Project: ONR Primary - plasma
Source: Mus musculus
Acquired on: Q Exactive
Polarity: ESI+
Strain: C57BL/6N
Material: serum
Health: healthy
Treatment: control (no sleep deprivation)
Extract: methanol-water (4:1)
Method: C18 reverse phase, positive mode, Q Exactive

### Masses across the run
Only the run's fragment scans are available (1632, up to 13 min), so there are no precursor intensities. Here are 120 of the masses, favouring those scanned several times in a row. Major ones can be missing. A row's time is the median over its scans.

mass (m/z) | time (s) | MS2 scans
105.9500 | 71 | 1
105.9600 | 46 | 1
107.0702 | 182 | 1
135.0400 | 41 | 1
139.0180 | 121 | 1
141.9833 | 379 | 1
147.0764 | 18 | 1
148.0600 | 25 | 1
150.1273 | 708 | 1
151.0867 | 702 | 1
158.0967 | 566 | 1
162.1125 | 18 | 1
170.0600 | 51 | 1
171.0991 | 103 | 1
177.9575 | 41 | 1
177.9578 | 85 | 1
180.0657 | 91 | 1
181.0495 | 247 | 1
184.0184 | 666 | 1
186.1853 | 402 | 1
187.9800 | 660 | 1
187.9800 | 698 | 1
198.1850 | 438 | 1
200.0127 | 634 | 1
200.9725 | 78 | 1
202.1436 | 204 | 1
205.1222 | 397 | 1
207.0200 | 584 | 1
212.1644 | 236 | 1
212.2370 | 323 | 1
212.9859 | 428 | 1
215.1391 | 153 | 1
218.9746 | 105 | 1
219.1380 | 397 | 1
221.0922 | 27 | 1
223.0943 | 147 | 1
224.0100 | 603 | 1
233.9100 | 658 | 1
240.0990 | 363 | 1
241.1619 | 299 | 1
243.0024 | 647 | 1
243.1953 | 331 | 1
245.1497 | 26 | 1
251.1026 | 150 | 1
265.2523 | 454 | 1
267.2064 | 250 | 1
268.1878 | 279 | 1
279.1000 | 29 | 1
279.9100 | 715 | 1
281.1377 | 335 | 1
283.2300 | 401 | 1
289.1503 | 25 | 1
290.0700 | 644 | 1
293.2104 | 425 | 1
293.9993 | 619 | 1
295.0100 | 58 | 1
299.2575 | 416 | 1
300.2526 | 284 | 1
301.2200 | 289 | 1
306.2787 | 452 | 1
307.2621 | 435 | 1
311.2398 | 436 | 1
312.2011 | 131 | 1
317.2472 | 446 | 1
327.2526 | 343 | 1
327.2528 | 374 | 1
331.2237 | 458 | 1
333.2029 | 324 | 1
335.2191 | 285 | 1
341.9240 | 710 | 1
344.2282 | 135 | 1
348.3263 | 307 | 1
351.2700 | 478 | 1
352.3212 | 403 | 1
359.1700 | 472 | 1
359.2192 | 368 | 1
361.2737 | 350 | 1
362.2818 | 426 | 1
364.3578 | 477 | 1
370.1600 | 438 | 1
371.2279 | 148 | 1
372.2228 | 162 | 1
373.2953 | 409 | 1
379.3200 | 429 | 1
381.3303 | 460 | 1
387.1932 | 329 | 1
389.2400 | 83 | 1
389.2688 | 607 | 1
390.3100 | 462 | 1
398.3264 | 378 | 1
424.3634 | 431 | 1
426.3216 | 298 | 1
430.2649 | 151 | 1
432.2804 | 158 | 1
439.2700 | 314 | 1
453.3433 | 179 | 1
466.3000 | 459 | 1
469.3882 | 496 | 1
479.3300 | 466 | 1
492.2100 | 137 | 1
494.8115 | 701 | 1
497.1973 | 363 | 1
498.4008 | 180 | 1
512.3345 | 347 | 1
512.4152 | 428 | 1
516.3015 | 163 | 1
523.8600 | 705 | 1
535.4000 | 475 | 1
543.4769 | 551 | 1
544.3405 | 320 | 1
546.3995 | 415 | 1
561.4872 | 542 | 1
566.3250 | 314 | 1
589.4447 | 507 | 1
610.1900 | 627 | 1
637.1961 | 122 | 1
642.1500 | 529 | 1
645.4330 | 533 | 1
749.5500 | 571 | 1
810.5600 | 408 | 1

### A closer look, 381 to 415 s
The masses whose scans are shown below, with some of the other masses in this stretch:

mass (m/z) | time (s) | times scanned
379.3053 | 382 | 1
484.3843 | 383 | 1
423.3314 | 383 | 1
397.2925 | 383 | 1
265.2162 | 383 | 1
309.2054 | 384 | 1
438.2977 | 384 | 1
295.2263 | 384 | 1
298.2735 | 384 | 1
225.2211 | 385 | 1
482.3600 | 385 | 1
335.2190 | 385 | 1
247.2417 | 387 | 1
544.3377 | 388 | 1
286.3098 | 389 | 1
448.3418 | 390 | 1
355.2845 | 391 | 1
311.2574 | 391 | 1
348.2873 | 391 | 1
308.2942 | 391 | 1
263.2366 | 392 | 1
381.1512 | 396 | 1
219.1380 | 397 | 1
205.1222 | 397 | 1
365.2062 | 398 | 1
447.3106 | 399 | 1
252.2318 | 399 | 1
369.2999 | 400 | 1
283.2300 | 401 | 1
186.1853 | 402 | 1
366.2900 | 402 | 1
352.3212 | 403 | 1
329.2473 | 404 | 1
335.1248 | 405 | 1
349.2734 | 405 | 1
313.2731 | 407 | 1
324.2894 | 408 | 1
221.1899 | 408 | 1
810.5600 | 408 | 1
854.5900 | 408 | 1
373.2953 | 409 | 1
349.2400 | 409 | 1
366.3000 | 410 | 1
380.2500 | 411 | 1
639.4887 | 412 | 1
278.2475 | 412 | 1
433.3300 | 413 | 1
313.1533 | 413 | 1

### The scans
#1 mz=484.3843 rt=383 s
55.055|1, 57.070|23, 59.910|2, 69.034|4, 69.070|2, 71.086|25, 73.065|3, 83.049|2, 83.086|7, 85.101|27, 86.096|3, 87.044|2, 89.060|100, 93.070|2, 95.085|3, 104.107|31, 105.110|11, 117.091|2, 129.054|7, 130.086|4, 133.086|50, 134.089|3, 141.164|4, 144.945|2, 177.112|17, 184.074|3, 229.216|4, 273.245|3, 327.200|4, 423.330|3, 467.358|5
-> The ion is C24H54NO8+. Estimated probability 1.00. Likely class: Organooxygen compounds.
Peak formulas, by exact mass: m/z 467.358 C24H51O8+ loss of NH3 | m/z 177.112 C8H17O4+ | m/z 141.164 C10H21+ | m/z 133.086 C6H13O3+ | m/z 129.054 C6H9O3+ | m/z 89.060 C4H9O2+ | m/z 85.101 C6H13+ | m/z 83.086 C6H11+ | m/z 71.086 C5H11+ | m/z 57.070 C4H9+

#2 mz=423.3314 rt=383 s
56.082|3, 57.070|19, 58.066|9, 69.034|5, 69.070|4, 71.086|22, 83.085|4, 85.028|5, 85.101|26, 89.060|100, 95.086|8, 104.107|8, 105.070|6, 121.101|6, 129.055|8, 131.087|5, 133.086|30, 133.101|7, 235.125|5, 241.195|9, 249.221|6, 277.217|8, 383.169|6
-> [M+H]+ of C22H46O7; a weak lead is CCCCCCCCCCOCCOCCOCCOCCOCCOCCO or something close to it. Estimated probability 0.52. Likely class: Organooxygen compounds.
Possible structures for C22H46O7 [M+H]+ (probability): CCCCCCCCCCOCCOCCOCCOCCOCCOCCO: 0.34 | something else: 0.66
Peak formulas, by exact mass: m/z 133.101 C10H13+ | m/z 133.086 C6H13O3+ | m/z 129.055 C6H9O3+ | m/z 121.101 C9H13+ | m/z 105.070 C8H9+ | m/z 95.086 C7H11+ | m/z 89.060 C4H9O2+ | m/z 85.101 C6H13+ | m/z 85.028 C4H5O2+ | m/z 83.085 C6H11+ | m/z 71.086 C5H11+ | m/z 69.070 C5H9+ | m/z 69.034 C4H5O+ | m/z 57.070 C4H9+

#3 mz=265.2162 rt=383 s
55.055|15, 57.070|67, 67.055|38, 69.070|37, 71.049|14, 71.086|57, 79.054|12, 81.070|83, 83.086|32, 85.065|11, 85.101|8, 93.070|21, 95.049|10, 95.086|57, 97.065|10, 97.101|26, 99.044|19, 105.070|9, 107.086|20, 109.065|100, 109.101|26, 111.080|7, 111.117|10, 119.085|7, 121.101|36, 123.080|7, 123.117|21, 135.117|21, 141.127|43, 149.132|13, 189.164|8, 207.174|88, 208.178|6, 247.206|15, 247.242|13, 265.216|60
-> The ion is C17H29O2+. Estimated probability 1.00.
Peak formulas, by exact mass: m/z 265.216 C17H29O2+ precursor | m/z 247.206 C17H27O+ loss of H2O | m/z 207.174 C14H23O+ loss of C3H6O | m/z 189.164 C14H21+ loss of C3H8O2 | m/z 149.132 C11H17+ | m/z 141.127 C9H17O+ | m/z 135.117 C10H15+ | m/z 123.117 C9H15+ | m/z 123.080 C8H11O+ | m/z 121.101 C9H13+ | m/z 119.085 C9H11+ | m/z 111.117 C8H15+ | m/z 111.080 C7H11O+ | m/z 109.101 C8H13+ | m/z 109.065 C7H9O+ | m/z 107.086 C8H11+ | m/z 105.070 C8H9+ | m/z 99.044 C5H7O2+ | m/z 97.101 C7H13+ | m/z 97.065 C6H9O+ | m/z 95.086 C7H11+ | m/z 95.049 C6H7O+ | m/z 93.070 C7H9+ | m/z 85.101 C6H13+ | m/z 85.065 C5H9O+ | m/z 83.086 C6H11+ | m/z 81.070 C6H9+ | m/z 79.054 C6H7+ | m/z 71.086 C5H11+ | m/z 71.049 C4H7O+ | m/z 69.070 C5H9+ | m/z 67.055 C5H7+ | m/z 57.070 C4H9+ | m/z 55.055 C4H7+

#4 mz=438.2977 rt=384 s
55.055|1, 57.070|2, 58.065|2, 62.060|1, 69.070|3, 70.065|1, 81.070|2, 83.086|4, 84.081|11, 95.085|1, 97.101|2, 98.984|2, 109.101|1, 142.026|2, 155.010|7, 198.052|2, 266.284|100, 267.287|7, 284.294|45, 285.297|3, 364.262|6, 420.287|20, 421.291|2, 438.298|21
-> Lipid LPE O-16:1 (C21H44NO6P, [M+H]+), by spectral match. Belongs to ether lysophosphatidylethanolamine.
Peak formulas, by exact mass: m/z 438.298 C21H45NO6P+ precursor | m/z 420.287 C21H43NO5P+ loss of H2O | m/z 364.262 C18H39NO4P+ loss of C3H6O2 | m/z 284.294 C18H38NO+ | m/z 266.284 C18H36N+ | m/z 198.052 C5H13NO5P+ | m/z 155.010 C3H8O5P+ | m/z 142.026 C2H9NO4P+ | m/z 98.984 H4O4P+ | m/z 97.101 C7H13+ | m/z 95.085 C7H11+ | m/z 84.081 C5H10N+ | m/z 83.086 C6H11+ | m/z 81.070 C6H9+

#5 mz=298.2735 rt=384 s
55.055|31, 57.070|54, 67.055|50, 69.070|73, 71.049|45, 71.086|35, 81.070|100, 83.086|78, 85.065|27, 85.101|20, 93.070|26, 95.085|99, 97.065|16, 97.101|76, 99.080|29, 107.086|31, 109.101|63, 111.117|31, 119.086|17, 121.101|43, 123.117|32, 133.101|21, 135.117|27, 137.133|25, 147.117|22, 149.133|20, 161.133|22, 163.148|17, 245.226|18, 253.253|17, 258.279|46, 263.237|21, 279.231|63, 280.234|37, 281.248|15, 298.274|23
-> The ion is C18H36NO2+. Estimated probability 1.00.
Peak formulas, by exact mass: m/z 298.274 C18H36NO2+ precursor | m/z 281.248 C18H33O2+ loss of NH3 | m/z 263.237 C18H31O+ loss of H2O + NH3 | m/z 253.253 C17H33O+ loss of CH3NO | m/z 245.226 C18H29+ loss of 2 H2O + NH3 | m/z 163.148 C12H19+ | m/z 161.133 C12H17+ | m/z 149.133 C11H17+ | m/z 147.117 C11H15+ | m/z 137.133 C10H17+ | m/z 135.117 C10H15+ | m/z 133.101 C10H13+ | m/z 123.117 C9H15+ | m/z 121.101 C9H13+ | m/z 119.086 C9H11+ | m/z 111.117 C8H15+ | m/z 109.101 C8H13+ | m/z 107.086 C8H11+ | m/z 99.080 C6H11O+ | m/z 97.101 C7H13+ | m/z 97.065 C6H9O+ | m/z 95.085 C7H11+ | m/z 93.070 C7H9+ | m/z 85.101 C6H13+ | m/z 85.065 C5H9O+ | m/z 83.086 C6H11+ | m/z 81.070 C6H9+ | m/z 71.086 C5H11+ | m/z 71.049 C4H7O+ | m/z 69.070 C5H9+ | m/z 67.055 C5H7+ | m/z 57.070 C4H9+ | m/z 55.055 C4H7+

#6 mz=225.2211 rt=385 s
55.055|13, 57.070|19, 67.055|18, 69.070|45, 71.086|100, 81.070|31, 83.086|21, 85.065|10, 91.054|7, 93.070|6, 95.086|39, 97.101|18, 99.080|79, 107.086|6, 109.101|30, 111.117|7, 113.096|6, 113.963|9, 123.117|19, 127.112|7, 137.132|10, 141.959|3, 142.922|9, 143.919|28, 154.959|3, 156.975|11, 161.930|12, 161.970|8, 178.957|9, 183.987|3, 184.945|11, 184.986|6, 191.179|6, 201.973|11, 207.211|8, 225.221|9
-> The ion is C15H29O+. Estimated probability 1.00.
Peak formulas, by exact mass: m/z 225.221 C15H29O+ precursor | m/z 207.211 C15H27+ loss of H2O | m/z 191.179 C14H23+ | m/z 137.132 C10H17+ loss of C5H12O | m/z 127.112 C8H15O+ loss of C7H14 | m/z 123.117 C9H15+ | m/z 113.096 C7H13O+ | m/z 111.117 C8H15+ | m/z 109.101 C8H13+ | m/z 107.086 C8H11+ | m/z 99.080 C6H11O+ | m/z 97.101 C7H13+ | m/z 95.086 C7H11+ | m/z 93.070 C7H9+ | m/z 85.065 C5H9O+ | m/z 83.086 C6H11+ | m/z 81.070 C6H9+ | m/z 71.086 C5H11+ | m/z 69.070 C5H9+ | m/z 67.055 C5H7+ | m/z 57.070 C4H9+ | m/z 55.055 C4H7+

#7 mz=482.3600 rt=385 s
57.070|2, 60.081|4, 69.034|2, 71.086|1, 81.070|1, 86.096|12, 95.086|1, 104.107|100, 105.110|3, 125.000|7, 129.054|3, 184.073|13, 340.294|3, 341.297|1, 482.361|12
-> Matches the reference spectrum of LPC O-16:0: C24H52NO6P, ion [M+H]+. (ether lysophosphatidylcholine).
Peak formulas, by exact mass: m/z 482.361 C24H53NO6P+ precursor | m/z 184.073 C5H15NO4P+ | m/z 125.000 C2H6O4P+ | m/z 104.107 C5H14NO+ | m/z 86.096 C5H12N+ | m/z 60.081 C3H10N+ | m/z 57.070 C4H9+

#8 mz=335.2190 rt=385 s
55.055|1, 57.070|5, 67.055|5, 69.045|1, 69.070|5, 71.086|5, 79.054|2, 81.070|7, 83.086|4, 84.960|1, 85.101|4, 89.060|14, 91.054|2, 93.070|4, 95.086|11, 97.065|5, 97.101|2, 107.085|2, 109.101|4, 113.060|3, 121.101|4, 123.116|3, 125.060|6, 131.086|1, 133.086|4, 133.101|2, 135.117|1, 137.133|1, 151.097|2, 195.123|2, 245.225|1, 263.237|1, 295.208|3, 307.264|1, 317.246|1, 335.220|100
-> Ion formula probably C18H32NaO4+. Another ion of the same compound would help confirm this. Estimated probability 0.81.
Peak formulas, by exact mass: m/z 335.220 C18H32NaO4+ precursor | m/z 151.097 C6H15O4+ | m/z 137.133 C10H17+ | m/z 135.117 C10H15+ | m/z 133.101 C10H13+ | m/z 131.086 C10H11+ | m/z 125.060 C7H9O2+ | m/z 123.116 C9H15+ | m/z 121.101 C9H13+ | m/z 113.060 C6H9O2+ | m/z 109.101 C8H13+ | m/z 107.085 C8H11+ | m/z 97.101 C7H13+ | m/z 97.065 C6H9O+ | m/z 95.086 C7H11+ | m/z 93.070 C7H9+ | m/z 91.054 C7H7+ | m/z 85.101 C6H13+ | m/z 83.086 C6H11+ | m/z 81.070 C6H9+ | m/z 79.054 C6H7+ | m/z 71.086 C5H11+ | m/z 69.070 C5H9+ | m/z 67.055 C5H7+ | m/z 57.070 C4H9+ | m/z 55.055 C4H7+

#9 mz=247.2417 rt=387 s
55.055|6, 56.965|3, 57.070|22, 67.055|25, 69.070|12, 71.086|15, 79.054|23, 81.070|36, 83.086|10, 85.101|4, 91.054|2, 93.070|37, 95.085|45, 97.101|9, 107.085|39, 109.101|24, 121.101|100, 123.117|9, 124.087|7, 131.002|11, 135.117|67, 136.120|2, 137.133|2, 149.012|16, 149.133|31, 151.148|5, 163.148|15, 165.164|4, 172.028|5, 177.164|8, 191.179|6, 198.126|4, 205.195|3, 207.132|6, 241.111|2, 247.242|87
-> The ion is C18H31+. Estimated probability 1.00.
Peak formulas, by exact mass: m/z 247.242 C18H31+ precursor | m/z 191.179 C14H23+ loss of C4H8 | m/z 177.164 C13H21+ loss of C5H10 | m/z 165.164 C12H21+ loss of C6H10 | m/z 163.148 C12H19+ loss of C6H12 | m/z 151.148 C11H19+ loss of C7H12 | m/z 149.133 C11H17+ loss of C7H14 | m/z 135.117 C10H15+ | m/z 123.117 C9H15+ | m/z 121.101 C9H13+ | m/z 109.101 C8H13+ | m/z 107.085 C8H11+ | m/z 97.101 C7H13+ | m/z 95.085 C7H11+ | m/z 93.070 C7H9+ | m/z 85.101 C6H13+ | m/z 83.086 C6H11+ | m/z 81.070 C6H9+ | m/z 79.054 C6H7+ | m/z 71.086 C5H11+ | m/z 69.070 C5H9+ | m/z 67.055 C5H7+ | m/z 57.070 C4H9+ | m/z 55.055 C4H7+

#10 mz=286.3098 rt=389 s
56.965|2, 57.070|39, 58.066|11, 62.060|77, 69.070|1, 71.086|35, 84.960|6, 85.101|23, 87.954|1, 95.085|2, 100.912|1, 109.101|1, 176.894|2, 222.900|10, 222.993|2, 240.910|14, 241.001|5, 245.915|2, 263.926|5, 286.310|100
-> Likely formula C18H39NO ([M+H]+, ion C18H40NO+). Estimated probability 0.93.
Possible structures for C18H39NO [M+H]+ (probability): 2-(hexadecan-2-ylamino)ethanol, CCCCCCCCCCCCCCC(C)NCCO: 0.10 | something else: 0.90
Peak formulas, by exact mass: m/z 286.310 C18H40NO+ precursor | m/z 85.101 C6H13+ | m/z 71.086 C5H11+ | m/z 62.060 C2H8NO+ | m/z 58.066 C3H8N+ | m/z 57.070 C4H9+

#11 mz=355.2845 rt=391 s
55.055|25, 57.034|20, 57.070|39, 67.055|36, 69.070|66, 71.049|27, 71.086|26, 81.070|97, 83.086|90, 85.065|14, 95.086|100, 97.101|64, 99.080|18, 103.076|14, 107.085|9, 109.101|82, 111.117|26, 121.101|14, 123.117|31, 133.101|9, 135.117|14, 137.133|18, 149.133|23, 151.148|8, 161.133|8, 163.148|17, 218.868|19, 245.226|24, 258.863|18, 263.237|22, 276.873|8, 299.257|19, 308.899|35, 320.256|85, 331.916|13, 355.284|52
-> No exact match. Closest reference: MG 18:1 ([M+H-H2O]+ 339.2894), shifted by +15.9949 (+O). Ion formula C21H39O4+. Treat the relationship as a lead only.
Peak formulas, by exact mass: m/z 355.284 C21H39O4+ precursor | m/z 263.237 C18H31O+ loss of C3H8O3 | m/z 163.148 C12H19+ | m/z 151.148 C11H19+ | m/z 149.133 C11H17+ | m/z 137.133 C10H17+ | m/z 135.117 C10H15+ | m/z 133.101 C10H13+ | m/z 123.117 C9H15+ | m/z 121.101 C9H13+ | m/z 111.117 C8H15+ | m/z 109.101 C8H13+ | m/z 107.085 C8H11+ | m/z 99.080 C6H11O+ | m/z 97.101 C7H13+ | m/z 95.086 C7H11+ | m/z 85.065 C5H9O+ | m/z 83.086 C6H11+ | m/z 81.070 C6H9+ | m/z 71.086 C5H11+ | m/z 71.049 C4H7O+ | m/z 69.070 C5H9+ | m/z 67.055 C5H7+ | m/z 57.070 C4H9+ | m/z 57.034 C3H5O+ | m/z 55.055 C4H7+

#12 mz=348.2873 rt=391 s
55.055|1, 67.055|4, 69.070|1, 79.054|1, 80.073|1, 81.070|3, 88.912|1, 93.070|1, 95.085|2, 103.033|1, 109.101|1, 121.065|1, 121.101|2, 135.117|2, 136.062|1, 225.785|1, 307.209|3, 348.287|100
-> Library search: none. No confident formula. Low-mass fragments fit 136.062 C5H6N5+, 135.117 C10H15+, 121.101 C9H13+, 121.065 C8H9O+, 109.101 C8H13+, 95.085 C7H11+, 93.070 C7H9+, 81.070 C6H9+, 79.054 C6H7+, 69.070 C5H9+, 67.055 C5H7+, 55.055 C4H7+. Often a marker: 136.062 (protonated adenine); isomers are possible.

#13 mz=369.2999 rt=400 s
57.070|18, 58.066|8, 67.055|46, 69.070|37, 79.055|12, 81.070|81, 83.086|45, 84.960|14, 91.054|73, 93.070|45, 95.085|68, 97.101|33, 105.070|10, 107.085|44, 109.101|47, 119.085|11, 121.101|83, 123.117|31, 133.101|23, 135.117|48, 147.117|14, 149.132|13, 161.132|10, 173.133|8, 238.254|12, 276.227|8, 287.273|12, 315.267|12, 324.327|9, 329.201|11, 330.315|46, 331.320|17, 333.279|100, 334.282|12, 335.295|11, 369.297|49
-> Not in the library, but it fragments like FA 20:3;O2 offset by +30.0470 = +C2H6. Likely C22H40O4, observed as [M+H]+. The scaffold is a hypothesis.
Peak formulas, by exact mass: m/z 369.297 C22H41O4+ precursor | m/z 333.279 C22H37O2+ loss of 2 H2O | m/z 173.133 C13H17+ | m/z 161.132 C12H17+ | m/z 149.132 C11H17+ | m/z 147.117 C11H15+ | m/z 135.117 C10H15+ | m/z 133.101 C10H13+ | m/z 123.117 C9H15+ | m/z 121.101 C9H13+ | m/z 119.085 C9H11+ | m/z 109.101 C8H13+ | m/z 107.085 C8H11+ | m/z 105.070 C8H9+ | m/z 97.101 C7H13+ | m/z 95.085 C7H11+ | m/z 93.070 C7H9+ | m/z 91.054 C7H7+ | m/z 83.086 C6H11+ | m/z 81.070 C6H9+ | m/z 79.055 C6H7+ | m/z 69.070 C5H9+ | m/z 67.055 C5H7+ | m/z 57.070 C4H9+

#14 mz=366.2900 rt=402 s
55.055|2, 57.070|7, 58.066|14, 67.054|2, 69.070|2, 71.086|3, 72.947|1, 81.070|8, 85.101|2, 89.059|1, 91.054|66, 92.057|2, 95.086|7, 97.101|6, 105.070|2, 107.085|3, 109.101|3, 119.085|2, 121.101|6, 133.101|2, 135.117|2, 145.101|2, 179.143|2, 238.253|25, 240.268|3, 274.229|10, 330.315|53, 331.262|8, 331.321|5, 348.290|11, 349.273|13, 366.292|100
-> Ion formula probably C23H41ClN+. Estimated probability 0.79.
Peak formulas, by exact mass: m/z 366.292 C23H41ClN+ precursor | m/z 330.315 C23H40N+ loss of HCl | m/z 274.229 C16H33ClN+ loss of C7H8 | m/z 240.268 C16H34N+ | m/z 238.253 C16H32N+ | m/z 121.101 C9H13+ | m/z 109.101 C8H13+ | m/z 97.101 C7H13+ | m/z 95.086 C7H11+ | m/z 91.054 C7H7+ | m/z 81.070 C6H9+ | m/z 71.086 C5H11+ | m/z 58.066 C3H8N+ | m/z 57.070 C4H9+

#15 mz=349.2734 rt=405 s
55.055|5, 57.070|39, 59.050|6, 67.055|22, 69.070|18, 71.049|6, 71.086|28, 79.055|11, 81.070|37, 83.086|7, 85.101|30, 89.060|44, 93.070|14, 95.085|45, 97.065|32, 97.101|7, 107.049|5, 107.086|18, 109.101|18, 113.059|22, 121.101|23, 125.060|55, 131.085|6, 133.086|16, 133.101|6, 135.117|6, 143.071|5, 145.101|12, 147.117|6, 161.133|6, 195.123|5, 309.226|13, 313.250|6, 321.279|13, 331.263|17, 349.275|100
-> The ion is C22H37O3+. Estimated probability 0.99.
Peak formulas, by exact mass: m/z 349.275 C22H37O3+ precursor | m/z 331.263 C22H35O2+ loss of H2O | m/z 321.279 C21H37O2+ loss of CO | m/z 161.133 C12H17+ | m/z 147.117 C11H15+ | m/z 145.101 C11H13+ | m/z 143.071 C7H11O3+ | m/z 135.117 C10H15+ | m/z 133.101 C10H13+ | m/z 131.085 C10H11+ | m/z 125.060 C7H9O2+ | m/z 121.101 C9H13+ | m/z 113.059 C6H9O2+ | m/z 109.101 C8H13+ | m/z 107.086 C8H11+ | m/z 107.049 C7H7O+ | m/z 97.101 C7H13+ | m/z 97.065 C6H9O+ | m/z 95.085 C7H11+ | m/z 93.070 C7H9+ | m/z 85.101 C6H13+ | m/z 83.086 C6H11+ | m/z 81.070 C6H9+ | m/z 79.055 C6H7+ | m/z 71.086 C5H11+ | m/z 71.049 C4H7O+ | m/z 69.070 C5H9+ | m/z 67.055 C5H7+ | m/z 59.050 C3H7O+ | m/z 57.070 C4H9+ | m/z 55.055 C4H7+

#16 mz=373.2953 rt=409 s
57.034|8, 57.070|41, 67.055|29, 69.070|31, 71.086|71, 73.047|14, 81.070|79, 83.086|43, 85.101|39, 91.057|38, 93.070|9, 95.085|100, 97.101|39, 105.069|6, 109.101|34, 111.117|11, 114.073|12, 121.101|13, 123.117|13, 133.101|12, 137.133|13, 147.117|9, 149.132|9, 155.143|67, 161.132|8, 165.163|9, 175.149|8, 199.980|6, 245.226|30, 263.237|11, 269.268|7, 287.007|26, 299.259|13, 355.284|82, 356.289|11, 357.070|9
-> Probably MG 18:1;O, C21H40O5, as [M+H]+. Estimated probability 0.89.
Peak formulas, by exact mass: m/z 355.284 C21H39O4+ loss of H2O | m/z 299.259 C18H35O3+ loss of C3H6O2 | m/z 263.237 C18H31O+ | m/z 245.226 C18H29+ | m/z 175.149 C13H19+ | m/z 165.163 C12H21+ | m/z 161.132 C12H17+ | m/z 155.143 C10H19O+ | m/z 149.132 C11H17+ | m/z 147.117 C11H15+ | m/z 137.133 C10H17+ | m/z 133.101 C10H13+ | m/z 123.117 C9H15+ | m/z 121.101 C9H13+ | m/z 111.117 C8H15+ | m/z 109.101 C8H13+ | m/z 105.069 C8H9+ | m/z 97.101 C7H13+ | m/z 95.085 C7H11+ | m/z 93.070 C7H9+ | m/z 85.101 C6H13+ | m/z 83.086 C6H11+ | m/z 81.070 C6H9+ | m/z 71.086 C5H11+ | m/z 69.070 C5H9+ | m/z 67.055 C5H7+ | m/z 57.070 C4H9+ | m/z 57.034 C3H5O+

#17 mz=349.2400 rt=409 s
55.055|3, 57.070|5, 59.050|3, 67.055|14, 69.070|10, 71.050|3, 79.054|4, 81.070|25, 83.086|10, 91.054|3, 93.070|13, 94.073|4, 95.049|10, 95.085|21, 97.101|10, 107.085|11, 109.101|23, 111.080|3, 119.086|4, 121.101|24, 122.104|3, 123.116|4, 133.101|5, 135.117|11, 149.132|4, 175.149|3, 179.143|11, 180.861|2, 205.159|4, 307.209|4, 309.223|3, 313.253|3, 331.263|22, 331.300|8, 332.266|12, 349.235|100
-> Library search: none. Formula candidates: C18H37O4S+ 0.61. If right, neutral C18H36O4S, [M+H]+. If C18H37O4S+: peaks explained: 179.143 C12H19O+, 175.149 C13H19+, 149.132 C11H17+, 135.117 C10H15+, 133.101 C10H13+, 123.116 C9H15+, 121.101 C9H13+, 119.086 C9H11+, 111.080 C7H11O+, 109.101 C8H13+, 107.085 C8H11+, 97.101 C7H13+, 95.085 C7H11+, 95.049 C6H7O+, 93.070 C7H9+, 91.054 C7H7+, 83.086 C6H11+, 81.070 C6H9+, 79.054 C6H7+, 71.050 C4H7O+, 69.070 C5H9+, 67.055 C5H7+, 59.050 C3H7O+, 57.070 C4H9+, 55.055 C4H7+.

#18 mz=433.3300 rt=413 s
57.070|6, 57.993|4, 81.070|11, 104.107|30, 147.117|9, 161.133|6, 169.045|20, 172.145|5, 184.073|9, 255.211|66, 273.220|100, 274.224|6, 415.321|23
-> The ion is C27H45O4+. Estimated probability 1.00.
Peak formulas, by exact mass: m/z 415.321 C27H43O3+ loss of H2O | m/z 273.220 C19H29O+ | m/z 255.211 C19H27+ | m/z 161.133 C12H17+ | m/z 147.117 C11H15+ | m/z 81.070 C6H9+ | m/z 57.070 C4H9+

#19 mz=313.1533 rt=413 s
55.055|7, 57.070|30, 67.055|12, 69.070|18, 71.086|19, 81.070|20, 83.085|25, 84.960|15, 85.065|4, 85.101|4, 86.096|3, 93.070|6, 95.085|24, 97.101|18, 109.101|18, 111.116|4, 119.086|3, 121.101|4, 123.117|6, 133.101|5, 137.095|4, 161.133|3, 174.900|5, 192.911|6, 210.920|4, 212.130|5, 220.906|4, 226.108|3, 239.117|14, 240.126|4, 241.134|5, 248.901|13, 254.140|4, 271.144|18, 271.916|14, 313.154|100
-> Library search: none. Formula candidates: C18H21N2O3+ 0.10. Losses from the precursor: C2H2O to 271.144. Low-mass fragments fit 161.133 C12H17+, 133.101 C10H13+, 123.117 C9H15+, 121.101 C9H13+, 119.086 C9H11+, 109.101 C8H13+, 97.101 C7H13+, 95.085 C7H11+, 93.070 C7H9+, 86.096 C5H12N+, 85.101 C6H13+, 85.065 C5H9O+, 83.085 C6H11+, 81.070 C6H9+, 71.086 C5H11+, 69.070 C5H9+, 67.055 C5H7+, 57.070 C4H9+, 55.055 C4H7+.

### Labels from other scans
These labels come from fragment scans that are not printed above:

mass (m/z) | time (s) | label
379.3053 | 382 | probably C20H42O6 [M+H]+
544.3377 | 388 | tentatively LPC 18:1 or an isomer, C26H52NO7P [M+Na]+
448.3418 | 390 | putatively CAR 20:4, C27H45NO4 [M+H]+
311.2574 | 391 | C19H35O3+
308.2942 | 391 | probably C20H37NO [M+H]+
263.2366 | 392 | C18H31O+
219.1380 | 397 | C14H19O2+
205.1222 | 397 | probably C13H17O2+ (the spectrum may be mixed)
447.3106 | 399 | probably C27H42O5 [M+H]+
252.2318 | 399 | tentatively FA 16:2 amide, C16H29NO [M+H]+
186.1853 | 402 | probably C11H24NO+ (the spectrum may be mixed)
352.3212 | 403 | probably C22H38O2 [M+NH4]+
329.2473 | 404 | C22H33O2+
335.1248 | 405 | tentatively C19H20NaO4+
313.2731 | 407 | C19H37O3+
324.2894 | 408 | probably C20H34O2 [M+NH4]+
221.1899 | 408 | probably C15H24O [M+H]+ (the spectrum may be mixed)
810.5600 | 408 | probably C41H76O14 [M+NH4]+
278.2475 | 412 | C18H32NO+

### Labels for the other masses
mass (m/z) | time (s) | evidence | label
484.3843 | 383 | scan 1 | C24H54NO8+, in a PEG-type series, so probably a contaminant
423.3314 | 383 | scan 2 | tentatively CCCCCCCCCCOCCOCCOCCOCCOCCOCCO or an isomer, C22H46O7 [M+H]+, usually a lab contaminant
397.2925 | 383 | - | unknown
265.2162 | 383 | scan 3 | C17H29O2+
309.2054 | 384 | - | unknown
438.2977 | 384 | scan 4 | putatively LPE O-16:1, C21H44NO6P [M+H]+
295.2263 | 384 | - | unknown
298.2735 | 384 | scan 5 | C18H36NO2+
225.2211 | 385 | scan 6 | C15H29O+
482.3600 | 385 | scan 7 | putatively LPC O-16:0, C24H52NO6P [M+H]+
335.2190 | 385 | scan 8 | tentatively C18H32NaO4+
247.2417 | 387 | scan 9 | C18H31+
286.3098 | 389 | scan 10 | probably C18H39NO [M+H]+
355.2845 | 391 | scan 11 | C21H39O4+
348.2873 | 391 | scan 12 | unknown
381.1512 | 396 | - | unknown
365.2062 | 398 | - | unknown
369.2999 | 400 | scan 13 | probably C22H40O4 [M+H]+
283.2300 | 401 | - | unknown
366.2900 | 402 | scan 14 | tentatively C23H41ClN+
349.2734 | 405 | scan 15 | C22H37O3+
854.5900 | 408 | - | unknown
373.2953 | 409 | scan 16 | likely MG 18:1;O, C21H40O5 [M+H]+
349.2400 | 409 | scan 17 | unknown
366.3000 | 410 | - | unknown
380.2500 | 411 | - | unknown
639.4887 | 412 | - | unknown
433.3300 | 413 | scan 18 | C27H45O4+
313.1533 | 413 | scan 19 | unknown